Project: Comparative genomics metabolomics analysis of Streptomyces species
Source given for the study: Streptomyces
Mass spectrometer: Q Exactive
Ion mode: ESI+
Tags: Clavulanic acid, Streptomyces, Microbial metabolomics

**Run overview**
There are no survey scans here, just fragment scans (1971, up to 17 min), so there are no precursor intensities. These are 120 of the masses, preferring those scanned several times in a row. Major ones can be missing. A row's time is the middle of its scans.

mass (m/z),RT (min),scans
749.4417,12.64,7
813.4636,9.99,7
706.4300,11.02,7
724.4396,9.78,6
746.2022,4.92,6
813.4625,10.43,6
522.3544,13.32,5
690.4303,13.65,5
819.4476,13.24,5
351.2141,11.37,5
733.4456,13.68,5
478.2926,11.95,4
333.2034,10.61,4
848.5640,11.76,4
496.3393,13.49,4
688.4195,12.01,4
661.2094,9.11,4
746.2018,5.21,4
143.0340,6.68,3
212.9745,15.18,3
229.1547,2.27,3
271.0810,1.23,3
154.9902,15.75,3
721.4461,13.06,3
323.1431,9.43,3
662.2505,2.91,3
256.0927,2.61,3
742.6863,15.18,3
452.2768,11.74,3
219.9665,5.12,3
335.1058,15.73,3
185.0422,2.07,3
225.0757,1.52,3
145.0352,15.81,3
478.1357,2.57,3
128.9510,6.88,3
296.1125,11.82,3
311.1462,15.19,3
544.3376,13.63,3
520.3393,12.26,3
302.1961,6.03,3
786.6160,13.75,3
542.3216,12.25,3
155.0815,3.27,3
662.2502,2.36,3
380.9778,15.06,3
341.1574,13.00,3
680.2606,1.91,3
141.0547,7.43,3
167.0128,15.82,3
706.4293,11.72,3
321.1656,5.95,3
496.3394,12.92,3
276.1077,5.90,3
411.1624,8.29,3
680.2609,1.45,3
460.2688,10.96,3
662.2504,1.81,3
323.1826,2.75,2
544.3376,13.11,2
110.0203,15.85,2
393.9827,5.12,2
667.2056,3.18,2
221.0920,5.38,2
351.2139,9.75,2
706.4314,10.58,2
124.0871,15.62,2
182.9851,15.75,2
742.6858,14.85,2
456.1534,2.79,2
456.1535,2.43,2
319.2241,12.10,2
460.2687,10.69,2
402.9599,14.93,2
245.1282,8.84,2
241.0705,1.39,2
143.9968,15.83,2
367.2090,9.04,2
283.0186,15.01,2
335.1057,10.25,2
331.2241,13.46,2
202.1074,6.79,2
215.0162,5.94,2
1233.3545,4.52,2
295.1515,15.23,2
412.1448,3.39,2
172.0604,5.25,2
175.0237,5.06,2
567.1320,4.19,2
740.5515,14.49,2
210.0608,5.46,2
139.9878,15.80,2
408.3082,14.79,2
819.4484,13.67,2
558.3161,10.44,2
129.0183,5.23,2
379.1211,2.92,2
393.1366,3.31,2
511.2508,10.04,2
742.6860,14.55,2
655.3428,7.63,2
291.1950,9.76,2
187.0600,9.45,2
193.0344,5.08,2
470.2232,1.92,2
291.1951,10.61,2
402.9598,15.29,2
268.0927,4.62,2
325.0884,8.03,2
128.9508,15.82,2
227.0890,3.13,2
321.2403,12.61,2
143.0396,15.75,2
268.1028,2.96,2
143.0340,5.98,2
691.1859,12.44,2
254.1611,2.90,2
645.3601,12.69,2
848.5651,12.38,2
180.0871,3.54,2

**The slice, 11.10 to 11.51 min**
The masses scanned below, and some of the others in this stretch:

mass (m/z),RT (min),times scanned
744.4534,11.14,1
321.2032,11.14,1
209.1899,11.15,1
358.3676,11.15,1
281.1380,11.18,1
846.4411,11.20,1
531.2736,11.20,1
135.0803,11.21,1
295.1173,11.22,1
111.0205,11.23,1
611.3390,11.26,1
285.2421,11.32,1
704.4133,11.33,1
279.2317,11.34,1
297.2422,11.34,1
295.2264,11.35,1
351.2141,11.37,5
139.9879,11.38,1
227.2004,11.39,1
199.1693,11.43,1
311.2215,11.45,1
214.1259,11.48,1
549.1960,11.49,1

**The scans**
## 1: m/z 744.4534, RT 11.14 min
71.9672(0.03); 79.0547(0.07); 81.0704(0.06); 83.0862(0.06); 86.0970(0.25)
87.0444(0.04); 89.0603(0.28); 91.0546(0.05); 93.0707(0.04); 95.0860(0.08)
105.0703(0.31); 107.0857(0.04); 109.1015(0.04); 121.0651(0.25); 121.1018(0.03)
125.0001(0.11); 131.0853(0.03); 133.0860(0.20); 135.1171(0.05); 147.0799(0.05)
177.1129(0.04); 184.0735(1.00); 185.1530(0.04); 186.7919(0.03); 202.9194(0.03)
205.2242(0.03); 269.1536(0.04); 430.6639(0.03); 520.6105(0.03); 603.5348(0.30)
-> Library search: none. No formula scored well. By mass alone: 133.0860 C6H13O3+, 121.0651 C8H9O+, 105.0703 C8H9+, 95.0860 C7H11+, 91.0546 C7H7+, 89.0603 C4H9O2+, 86.0970 C5H12N+, 83.0862 C6H11+, 81.0704 C6H9+, 79.0547 C6H7+. Possible markers: 133.0860 (polyethylene glycol unit), 89.0603 (polyethylene glycol unit).

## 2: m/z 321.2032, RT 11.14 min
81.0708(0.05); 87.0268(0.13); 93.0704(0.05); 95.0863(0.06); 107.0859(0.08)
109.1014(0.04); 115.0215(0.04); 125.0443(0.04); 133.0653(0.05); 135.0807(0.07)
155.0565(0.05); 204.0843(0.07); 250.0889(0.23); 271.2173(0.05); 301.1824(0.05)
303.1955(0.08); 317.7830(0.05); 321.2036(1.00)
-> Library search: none. No formula scored well. By mass alone: 109.1014 C8H13+, 107.0859 C8H11+, 95.0863 C7H11+, 93.0704 C7H9+.

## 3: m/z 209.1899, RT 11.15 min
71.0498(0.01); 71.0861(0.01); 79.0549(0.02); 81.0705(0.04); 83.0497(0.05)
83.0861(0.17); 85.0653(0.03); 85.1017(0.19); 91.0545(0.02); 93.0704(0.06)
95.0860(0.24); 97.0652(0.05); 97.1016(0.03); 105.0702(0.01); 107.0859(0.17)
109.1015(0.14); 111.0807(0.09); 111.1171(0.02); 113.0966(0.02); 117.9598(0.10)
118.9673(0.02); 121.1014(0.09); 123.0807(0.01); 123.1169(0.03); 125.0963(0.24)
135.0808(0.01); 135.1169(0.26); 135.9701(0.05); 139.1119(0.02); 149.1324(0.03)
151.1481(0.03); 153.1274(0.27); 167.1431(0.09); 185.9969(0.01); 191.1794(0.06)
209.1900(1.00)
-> Composition C14H25O+; not identified further. Confidence 1.00.
Peak formulas, by exact mass: 71.0861 C5H11+; 79.0549 C6H7+; 81.0705 C6H9+; 83.0497 C5H7O+; 83.0861 C6H11+; 85.0653 C5H9O+; 85.1017 C6H13+; 91.0545 C7H7+; 93.0704 C7H9+; 95.0860 C7H11+; 97.0652 C6H9O+; 97.1016 C7H13+; 107.0859 C8H11+; 109.1015 C8H13+; 111.0807 C7H11O+ (loss of C7H14); 111.1171 C8H15+ (loss of C6H10O); 113.0966 C7H13O+ (loss of C7H12); 121.1014 C9H13+ (loss of C5H12O); 123.1169 C9H15+ (loss of C5H10O); 125.0963 C8H13O+ (loss of C6H12); 135.1169 C10H15+ (loss of C4H10O); 139.1119 C9H15O+ (loss of C5H10); 149.1324 C11H17+ (loss of C3H8O); 151.1481 C11H19+ (loss of C3H6O); 153.1274 C10H17O+ (loss of C4H8); 167.1431 C11H19O+ (loss of C3H6); 191.1794 C14H23+ (loss of H2O); 209.1900 C14H25O+ (precursor)

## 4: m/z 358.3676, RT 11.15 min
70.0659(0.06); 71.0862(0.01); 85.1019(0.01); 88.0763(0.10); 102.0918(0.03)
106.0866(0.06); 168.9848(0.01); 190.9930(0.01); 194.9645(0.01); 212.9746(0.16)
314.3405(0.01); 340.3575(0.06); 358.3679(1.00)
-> Composition C22H48NO2+; not identified further. Confidence 1.00.
Peak formulas, by exact mass: 71.0862 C5H11+; 85.1019 C6H13+; 340.3575 C22H46NO+ (loss of H2O); 358.3679 C22H48NO2+ (precursor)

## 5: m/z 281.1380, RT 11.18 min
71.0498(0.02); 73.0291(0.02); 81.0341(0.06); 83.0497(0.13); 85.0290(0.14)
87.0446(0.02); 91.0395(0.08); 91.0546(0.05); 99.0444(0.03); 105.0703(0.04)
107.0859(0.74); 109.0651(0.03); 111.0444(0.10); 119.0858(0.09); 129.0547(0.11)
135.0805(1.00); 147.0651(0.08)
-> Composition C15H21O5+; not identified further. Confidence 0.99.
Structure candidates for C15H22O6 [M+H-H2O]+, most likely first: 0.09 Cc1ccc(C2OC(CO)C(O)C(C(O)CO)O2)cc1C; 0.05 Cc1ccc(C2OCC(O)C(C(O)C(O)CO)O2)c(C)c1; 0.86 none of these
Peak formulas, by exact mass: 81.0341 C5H5O+; 83.0497 C5H7O+; 85.0290 C4H5O2+; 91.0395 C3H7O3+; 91.0546 C7H7+; 105.0703 C8H9+; 107.0859 C8H11+; 111.0444 C6H7O2+; 119.0858 C9H11+; 129.0547 C6H9O3+; 135.0805 C9H11O+; 147.0651 C6H11O4+

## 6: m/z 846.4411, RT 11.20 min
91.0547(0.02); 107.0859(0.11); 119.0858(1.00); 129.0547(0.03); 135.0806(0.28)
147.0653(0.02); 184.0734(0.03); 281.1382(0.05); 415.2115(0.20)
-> Tentative composition C48H64NO12+. This ion alone may not settle the call. Confidence 0.61.
Peak formulas, by exact mass: 107.0859 C8H11+; 119.0858 C9H11+; 135.0806 C9H11O+; 281.1382 C15H21O5+; 415.2115 C24H31O6+

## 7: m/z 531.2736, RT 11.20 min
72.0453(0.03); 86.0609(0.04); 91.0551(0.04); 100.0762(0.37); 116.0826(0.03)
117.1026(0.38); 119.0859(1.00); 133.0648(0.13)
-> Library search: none. No formula scored well. By mass alone: 133.0648 C9H9O+, 119.0859 C9H11+, 117.1026 C5H13N2O+, 100.0762 C5H10NO+.

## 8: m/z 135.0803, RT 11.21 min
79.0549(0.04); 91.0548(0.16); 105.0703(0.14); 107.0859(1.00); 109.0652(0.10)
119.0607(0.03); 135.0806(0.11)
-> Composition C9H11O+; not identified further. Confidence 1.00. Class: Benzene and substituted derivatives.
Peak formulas, by exact mass: 79.0549 C6H7+ (loss of C3H4O); 91.0548 C7H7+ (loss of C2H4O); 105.0703 C8H9+ (loss of CH2O); 107.0859 C8H11+ (loss of CO); 109.0652 C7H9O+ (loss of C2H2); 135.0806 C9H11O+ (precursor)

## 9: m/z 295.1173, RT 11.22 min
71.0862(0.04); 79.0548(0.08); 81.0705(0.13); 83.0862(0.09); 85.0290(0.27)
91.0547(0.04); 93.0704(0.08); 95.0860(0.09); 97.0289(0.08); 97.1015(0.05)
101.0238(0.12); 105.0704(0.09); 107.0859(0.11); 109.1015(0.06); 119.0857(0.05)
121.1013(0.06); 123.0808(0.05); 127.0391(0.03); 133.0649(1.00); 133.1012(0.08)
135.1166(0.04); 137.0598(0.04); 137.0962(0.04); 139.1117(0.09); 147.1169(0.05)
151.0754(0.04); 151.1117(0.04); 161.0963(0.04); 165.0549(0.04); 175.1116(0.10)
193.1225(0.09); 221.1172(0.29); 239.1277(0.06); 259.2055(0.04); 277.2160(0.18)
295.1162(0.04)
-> Composition C15H19O6+; not identified further. Confidence 0.99.
Peak formulas, by exact mass: 79.0548 C6H7+; 81.0705 C6H9+; 83.0862 C6H11+; 85.0290 C4H5O2+; 91.0547 C7H7+; 93.0704 C7H9+; 95.0860 C7H11+; 97.0289 C5H5O2+; 97.1015 C7H13+; 101.0238 C4H5O3+; 105.0704 C8H9+; 107.0859 C8H11+; 109.1015 C8H13+; 119.0857 C9H11+; 121.1013 C9H13+; 123.0808 C8H11O+; 133.0649 C9H9O+; 133.1012 C10H13+; 135.1166 C10H15+; 137.0598 C8H9O2+; 139.1117 C9H15O+; 147.1169 C11H15+; 151.0754 C9H11O2+; 151.1117 C10H15O+; 161.0963 C11H13O+; 165.0549 C9H9O3+; 175.1116 C12H15O+; 193.1225 C12H17O2+; 221.1172 C13H17O3+ (loss of C2H2O3); 239.1277 C13H19O4+ (loss of C2O2); 295.1162 C15H19O6+ (precursor)

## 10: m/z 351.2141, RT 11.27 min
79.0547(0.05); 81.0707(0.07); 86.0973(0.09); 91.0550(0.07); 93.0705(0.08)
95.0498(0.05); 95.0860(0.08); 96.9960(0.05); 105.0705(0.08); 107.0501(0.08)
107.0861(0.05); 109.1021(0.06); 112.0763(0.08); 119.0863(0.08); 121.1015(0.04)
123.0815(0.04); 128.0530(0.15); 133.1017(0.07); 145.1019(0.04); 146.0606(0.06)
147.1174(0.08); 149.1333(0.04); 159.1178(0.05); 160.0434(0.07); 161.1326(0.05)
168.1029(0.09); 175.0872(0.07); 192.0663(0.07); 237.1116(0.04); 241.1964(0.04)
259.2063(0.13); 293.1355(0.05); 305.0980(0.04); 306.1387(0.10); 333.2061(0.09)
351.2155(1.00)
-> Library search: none. No formula scored well. By mass alone: 161.1326 C12H17+, 159.1178 C12H15+, 149.1333 C11H17+, 147.1174 C11H15+, 145.1019 C11H13+, 133.1017 C10H13+, 121.1015 C9H13+, 119.0863 C9H11+, 112.0763 C6H10NO+, 107.0861 C8H11+, 105.0705 C8H9+, 95.0860 C7H11+, 95.0498 C6H7O+, 93.0705 C7H9+, 91.0550 C7H7+, 79.0547 C6H7+. Possible markers: 91.0550 (benzyl or tropylium).

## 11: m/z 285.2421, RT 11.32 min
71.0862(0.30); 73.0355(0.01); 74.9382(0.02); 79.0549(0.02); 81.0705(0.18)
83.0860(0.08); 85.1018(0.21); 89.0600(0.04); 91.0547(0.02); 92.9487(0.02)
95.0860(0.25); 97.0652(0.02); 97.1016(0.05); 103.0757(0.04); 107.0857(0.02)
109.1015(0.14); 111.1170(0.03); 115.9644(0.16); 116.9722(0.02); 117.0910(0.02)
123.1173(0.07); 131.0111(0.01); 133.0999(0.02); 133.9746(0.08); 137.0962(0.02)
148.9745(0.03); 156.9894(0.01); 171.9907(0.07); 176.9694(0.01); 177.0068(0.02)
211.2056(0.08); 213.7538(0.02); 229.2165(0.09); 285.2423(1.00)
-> Composition C17H33O3+; not identified further. Confidence 1.00. Class: Glycerolipids.
Peak formulas, by exact mass: 71.0862 C5H11+; 79.0549 C6H7+; 81.0705 C6H9+; 83.0860 C6H11+; 85.1018 C6H13+; 91.0547 C7H7+; 95.0860 C7H11+; 97.0652 C6H9O+; 97.1016 C7H13+; 103.0757 C5H11O2+; 107.0857 C8H11+; 109.1015 C8H13+; 111.1170 C8H15+; 117.0910 C6H13O2+; 123.1173 C9H15+; 137.0962 C9H13O+; 211.2056 C14H27O+ (loss of C3H6O2); 229.2165 C14H29O2+ (loss of C3H4O); 285.2423 C17H33O3+ (precursor)

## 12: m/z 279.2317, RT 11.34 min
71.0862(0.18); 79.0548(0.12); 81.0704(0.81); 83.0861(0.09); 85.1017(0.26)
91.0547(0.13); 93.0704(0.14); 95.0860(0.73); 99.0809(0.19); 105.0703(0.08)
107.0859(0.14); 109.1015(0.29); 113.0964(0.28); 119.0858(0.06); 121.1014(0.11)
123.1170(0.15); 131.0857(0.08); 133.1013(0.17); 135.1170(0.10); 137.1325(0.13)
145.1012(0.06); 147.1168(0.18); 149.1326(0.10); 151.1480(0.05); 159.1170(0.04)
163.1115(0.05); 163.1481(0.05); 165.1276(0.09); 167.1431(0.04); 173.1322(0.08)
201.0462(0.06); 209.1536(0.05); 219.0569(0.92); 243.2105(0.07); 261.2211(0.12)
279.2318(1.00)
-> Composition C18H31O2+; not identified further. Confidence 1.00.
Peak formulas, by exact mass: 71.0862 C5H11+; 79.0548 C6H7+; 81.0704 C6H9+; 83.0861 C6H11+; 85.1017 C6H13+; 91.0547 C7H7+; 93.0704 C7H9+; 95.0860 C7H11+; 99.0809 C6H11O+; 105.0703 C8H9+; 107.0859 C8H11+; 109.1015 C8H13+; 113.0964 C7H13O+; 119.0858 C9H11+; 121.1014 C9H13+; 123.1170 C9H15+; 131.0857 C10H11+; 133.1013 C10H13+; 135.1170 C10H15+; 137.1325 C10H17+; 145.1012 C11H13+; 147.1168 C11H15+; 149.1326 C11H17+; 151.1480 C11H19+; 163.1115 C11H15O+; 163.1481 C12H19+; 165.1276 C11H17O+; 167.1431 C11H19O+; 209.1536 C13H21O2+ (loss of C5H10); 243.2105 C18H27+ (loss of 2 H2O); 261.2211 C18H29O+ (loss of H2O); 279.2318 C18H31O2+ (precursor)

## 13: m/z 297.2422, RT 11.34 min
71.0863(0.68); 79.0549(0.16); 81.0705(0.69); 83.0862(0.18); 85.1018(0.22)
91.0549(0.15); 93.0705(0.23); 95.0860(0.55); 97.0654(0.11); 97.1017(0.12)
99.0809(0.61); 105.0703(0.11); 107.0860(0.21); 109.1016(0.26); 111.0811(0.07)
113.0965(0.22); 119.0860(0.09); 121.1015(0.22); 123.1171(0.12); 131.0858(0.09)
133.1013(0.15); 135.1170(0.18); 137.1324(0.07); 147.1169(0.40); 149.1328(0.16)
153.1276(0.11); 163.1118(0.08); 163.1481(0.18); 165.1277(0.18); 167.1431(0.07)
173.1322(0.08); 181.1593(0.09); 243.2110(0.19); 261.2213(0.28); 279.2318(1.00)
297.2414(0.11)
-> Composition C18H33O3+; not identified further. Confidence 1.00.
Peak formulas, by exact mass: 71.0863 C5H11+; 79.0549 C6H7+; 81.0705 C6H9+; 83.0862 C6H11+; 85.1018 C6H13+; 91.0549 C7H7+; 93.0705 C7H9+; 95.0860 C7H11+; 97.0654 C6H9O+; 97.1017 C7H13+; 99.0809 C6H11O+; 105.0703 C8H9+; 107.0860 C8H11+; 109.1016 C8H13+; 111.0811 C7H11O+; 113.0965 C7H13O+; 119.0860 C9H11+; 121.1015 C9H13+; 123.1171 C9H15+; 131.0858 C10H11+; 133.1013 C10H13+; 135.1170 C10H15+; 137.1324 C10H17+; 147.1169 C11H15+; 149.1328 C11H17+; 153.1276 C10H17O+; 163.1118 C11H15O+; 163.1481 C12H19+; 165.1277 C11H17O+; 167.1431 C11H19O+; 181.1593 C12H21O+; 243.2110 C18H27+ (loss of 3 H2O); 261.2213 C18H29O+ (loss of 2 H2O); 279.2318 C18H31O2+ (loss of H2O); 297.2414 C18H33O3+ (precursor)

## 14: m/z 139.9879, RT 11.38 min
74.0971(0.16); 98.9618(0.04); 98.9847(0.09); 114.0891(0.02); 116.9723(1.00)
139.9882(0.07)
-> Likely inorganic or metal-containing ion. Confidence 0.80.

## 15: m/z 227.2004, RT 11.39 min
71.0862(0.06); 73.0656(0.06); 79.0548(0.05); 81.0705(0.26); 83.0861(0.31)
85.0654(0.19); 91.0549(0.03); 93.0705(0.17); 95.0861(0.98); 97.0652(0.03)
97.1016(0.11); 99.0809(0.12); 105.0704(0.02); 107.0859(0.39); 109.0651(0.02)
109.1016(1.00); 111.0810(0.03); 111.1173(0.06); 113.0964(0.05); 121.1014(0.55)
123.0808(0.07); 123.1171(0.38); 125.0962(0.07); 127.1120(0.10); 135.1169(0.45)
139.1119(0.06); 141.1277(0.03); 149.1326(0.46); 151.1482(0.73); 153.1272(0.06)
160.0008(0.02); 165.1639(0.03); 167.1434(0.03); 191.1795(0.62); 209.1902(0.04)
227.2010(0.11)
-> Likely formula C14H26O2 ([M+H]+, ion C14H27O2+). Confidence 0.94.
Peak formulas, by exact mass: 71.0862 C5H11+; 73.0656 C4H9O+; 79.0548 C6H7+; 81.0705 C6H9+; 83.0861 C6H11+; 85.0654 C5H9O+; 93.0705 C7H9+; 95.0861 C7H11+; 97.1016 C7H13+; 99.0809 C6H11O+; 107.0859 C8H11+; 109.1016 C8H13+; 111.1173 C8H15+; 113.0964 C7H13O+; 121.1014 C9H13+; 123.0808 C8H11O+; 123.1171 C9H15+; 125.0962 C8H13O+; 127.1120 C8H15O+; 139.1119 C9H15O+ (loss of C5H12O); 149.1326 C11H17+; 151.1482 C11H19+ (loss of C3H8O2); 153.1272 C10H17O+ (loss of C4H10O); 191.1795 C14H23+ (loss of 2 H2O); 227.2010 C14H27O2+ (precursor)

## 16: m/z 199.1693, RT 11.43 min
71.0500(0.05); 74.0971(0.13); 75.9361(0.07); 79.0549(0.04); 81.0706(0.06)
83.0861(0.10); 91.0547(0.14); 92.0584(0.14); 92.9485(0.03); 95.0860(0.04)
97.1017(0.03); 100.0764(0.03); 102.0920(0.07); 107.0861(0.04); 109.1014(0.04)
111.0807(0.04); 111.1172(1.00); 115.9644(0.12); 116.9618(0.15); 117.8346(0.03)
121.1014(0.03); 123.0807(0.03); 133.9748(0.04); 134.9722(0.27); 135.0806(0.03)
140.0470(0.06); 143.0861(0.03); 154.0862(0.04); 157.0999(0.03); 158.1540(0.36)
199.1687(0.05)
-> Composition C12H23O2+; not identified further. Confidence 0.96.
Peak formulas, by exact mass: 71.0500 C4H7O+; 81.0706 C6H9+; 83.0861 C6H11+; 91.0547 C7H7+; 95.0860 C7H11+; 111.1172 C8H15+ (loss of C4H8O2); 199.1687 C12H23O2+ (precursor)

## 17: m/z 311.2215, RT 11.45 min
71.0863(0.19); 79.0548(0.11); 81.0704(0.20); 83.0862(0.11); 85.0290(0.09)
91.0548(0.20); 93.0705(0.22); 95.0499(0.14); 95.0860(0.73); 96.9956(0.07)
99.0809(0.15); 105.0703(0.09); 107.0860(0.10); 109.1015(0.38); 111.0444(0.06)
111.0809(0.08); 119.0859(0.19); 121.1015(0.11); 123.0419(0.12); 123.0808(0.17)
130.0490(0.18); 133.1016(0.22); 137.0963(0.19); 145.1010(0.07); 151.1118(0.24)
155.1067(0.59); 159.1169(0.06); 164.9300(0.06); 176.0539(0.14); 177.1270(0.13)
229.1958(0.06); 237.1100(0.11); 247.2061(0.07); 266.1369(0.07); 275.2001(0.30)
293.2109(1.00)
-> Composition C18H31O4+; not identified further. Confidence 1.00.
Peak formulas, by exact mass: 71.0863 C5H11+; 79.0548 C6H7+; 81.0704 C6H9+; 83.0862 C6H11+; 85.0290 C4H5O2+; 91.0548 C7H7+; 93.0705 C7H9+; 95.0499 C6H7O+; 95.0860 C7H11+; 99.0809 C6H11O+; 105.0703 C8H9+; 107.0860 C8H11+; 109.1015 C8H13+; 111.0444 C6H7O2+; 111.0809 C7H11O+; 119.0859 C9H11+; 121.1015 C9H13+; 123.0808 C8H11O+; 133.1016 C10H13+; 137.0963 C9H13O+; 145.1010 C11H13+; 151.1118 C10H15O+; 155.1067 C9H15O2+; 159.1169 C12H15+; 177.1270 C12H17O+; 229.1958 C17H25+; 247.2061 C17H27O+ (loss of CH2O2 + H2O)

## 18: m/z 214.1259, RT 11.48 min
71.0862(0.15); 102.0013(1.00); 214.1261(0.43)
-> Best structure, with high confidence: Octhilinone, CCCCCCCCn1sccc1=O (C11H19NOS, [M+H]+). Confidence 0.97.
Structure candidates for C11H19NOS [M+H]+, most likely first: 0.97 Octhilinone, CCCCCCCCn1sccc1=O; 0.03 none of these
Peak formulas, by exact mass: 71.0862 C5H11+ (piece *CCCCC); 102.0013 C3H4NOS+; 214.1261 C11H20NOS+ (precursor)

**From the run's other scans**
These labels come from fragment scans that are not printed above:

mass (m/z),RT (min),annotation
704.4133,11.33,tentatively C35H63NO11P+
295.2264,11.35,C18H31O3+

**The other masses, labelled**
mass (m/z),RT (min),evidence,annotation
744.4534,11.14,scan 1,no label
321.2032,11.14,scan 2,no label
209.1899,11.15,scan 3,C14H25O+
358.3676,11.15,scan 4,C22H48NO2+
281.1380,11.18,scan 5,C15H21O5+
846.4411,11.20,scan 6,tentatively C48H64NO12+
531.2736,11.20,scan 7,no label
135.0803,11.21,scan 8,C9H11O+
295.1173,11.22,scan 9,C15H19O6+
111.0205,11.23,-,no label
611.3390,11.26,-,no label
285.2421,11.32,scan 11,C17H33O3+
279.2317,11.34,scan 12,C18H31O2+
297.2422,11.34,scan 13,C18H33O3+
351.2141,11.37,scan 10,no label
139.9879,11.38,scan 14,probably an inorganic or metal-containing ion
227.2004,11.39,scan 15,probably C14H26O2 [M+H]+
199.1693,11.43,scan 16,C12H23O2+
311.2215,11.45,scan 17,C18H31O4+
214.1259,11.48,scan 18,"Octhilinone, C11H19NOS [M+H]+, usually a lab contaminant"
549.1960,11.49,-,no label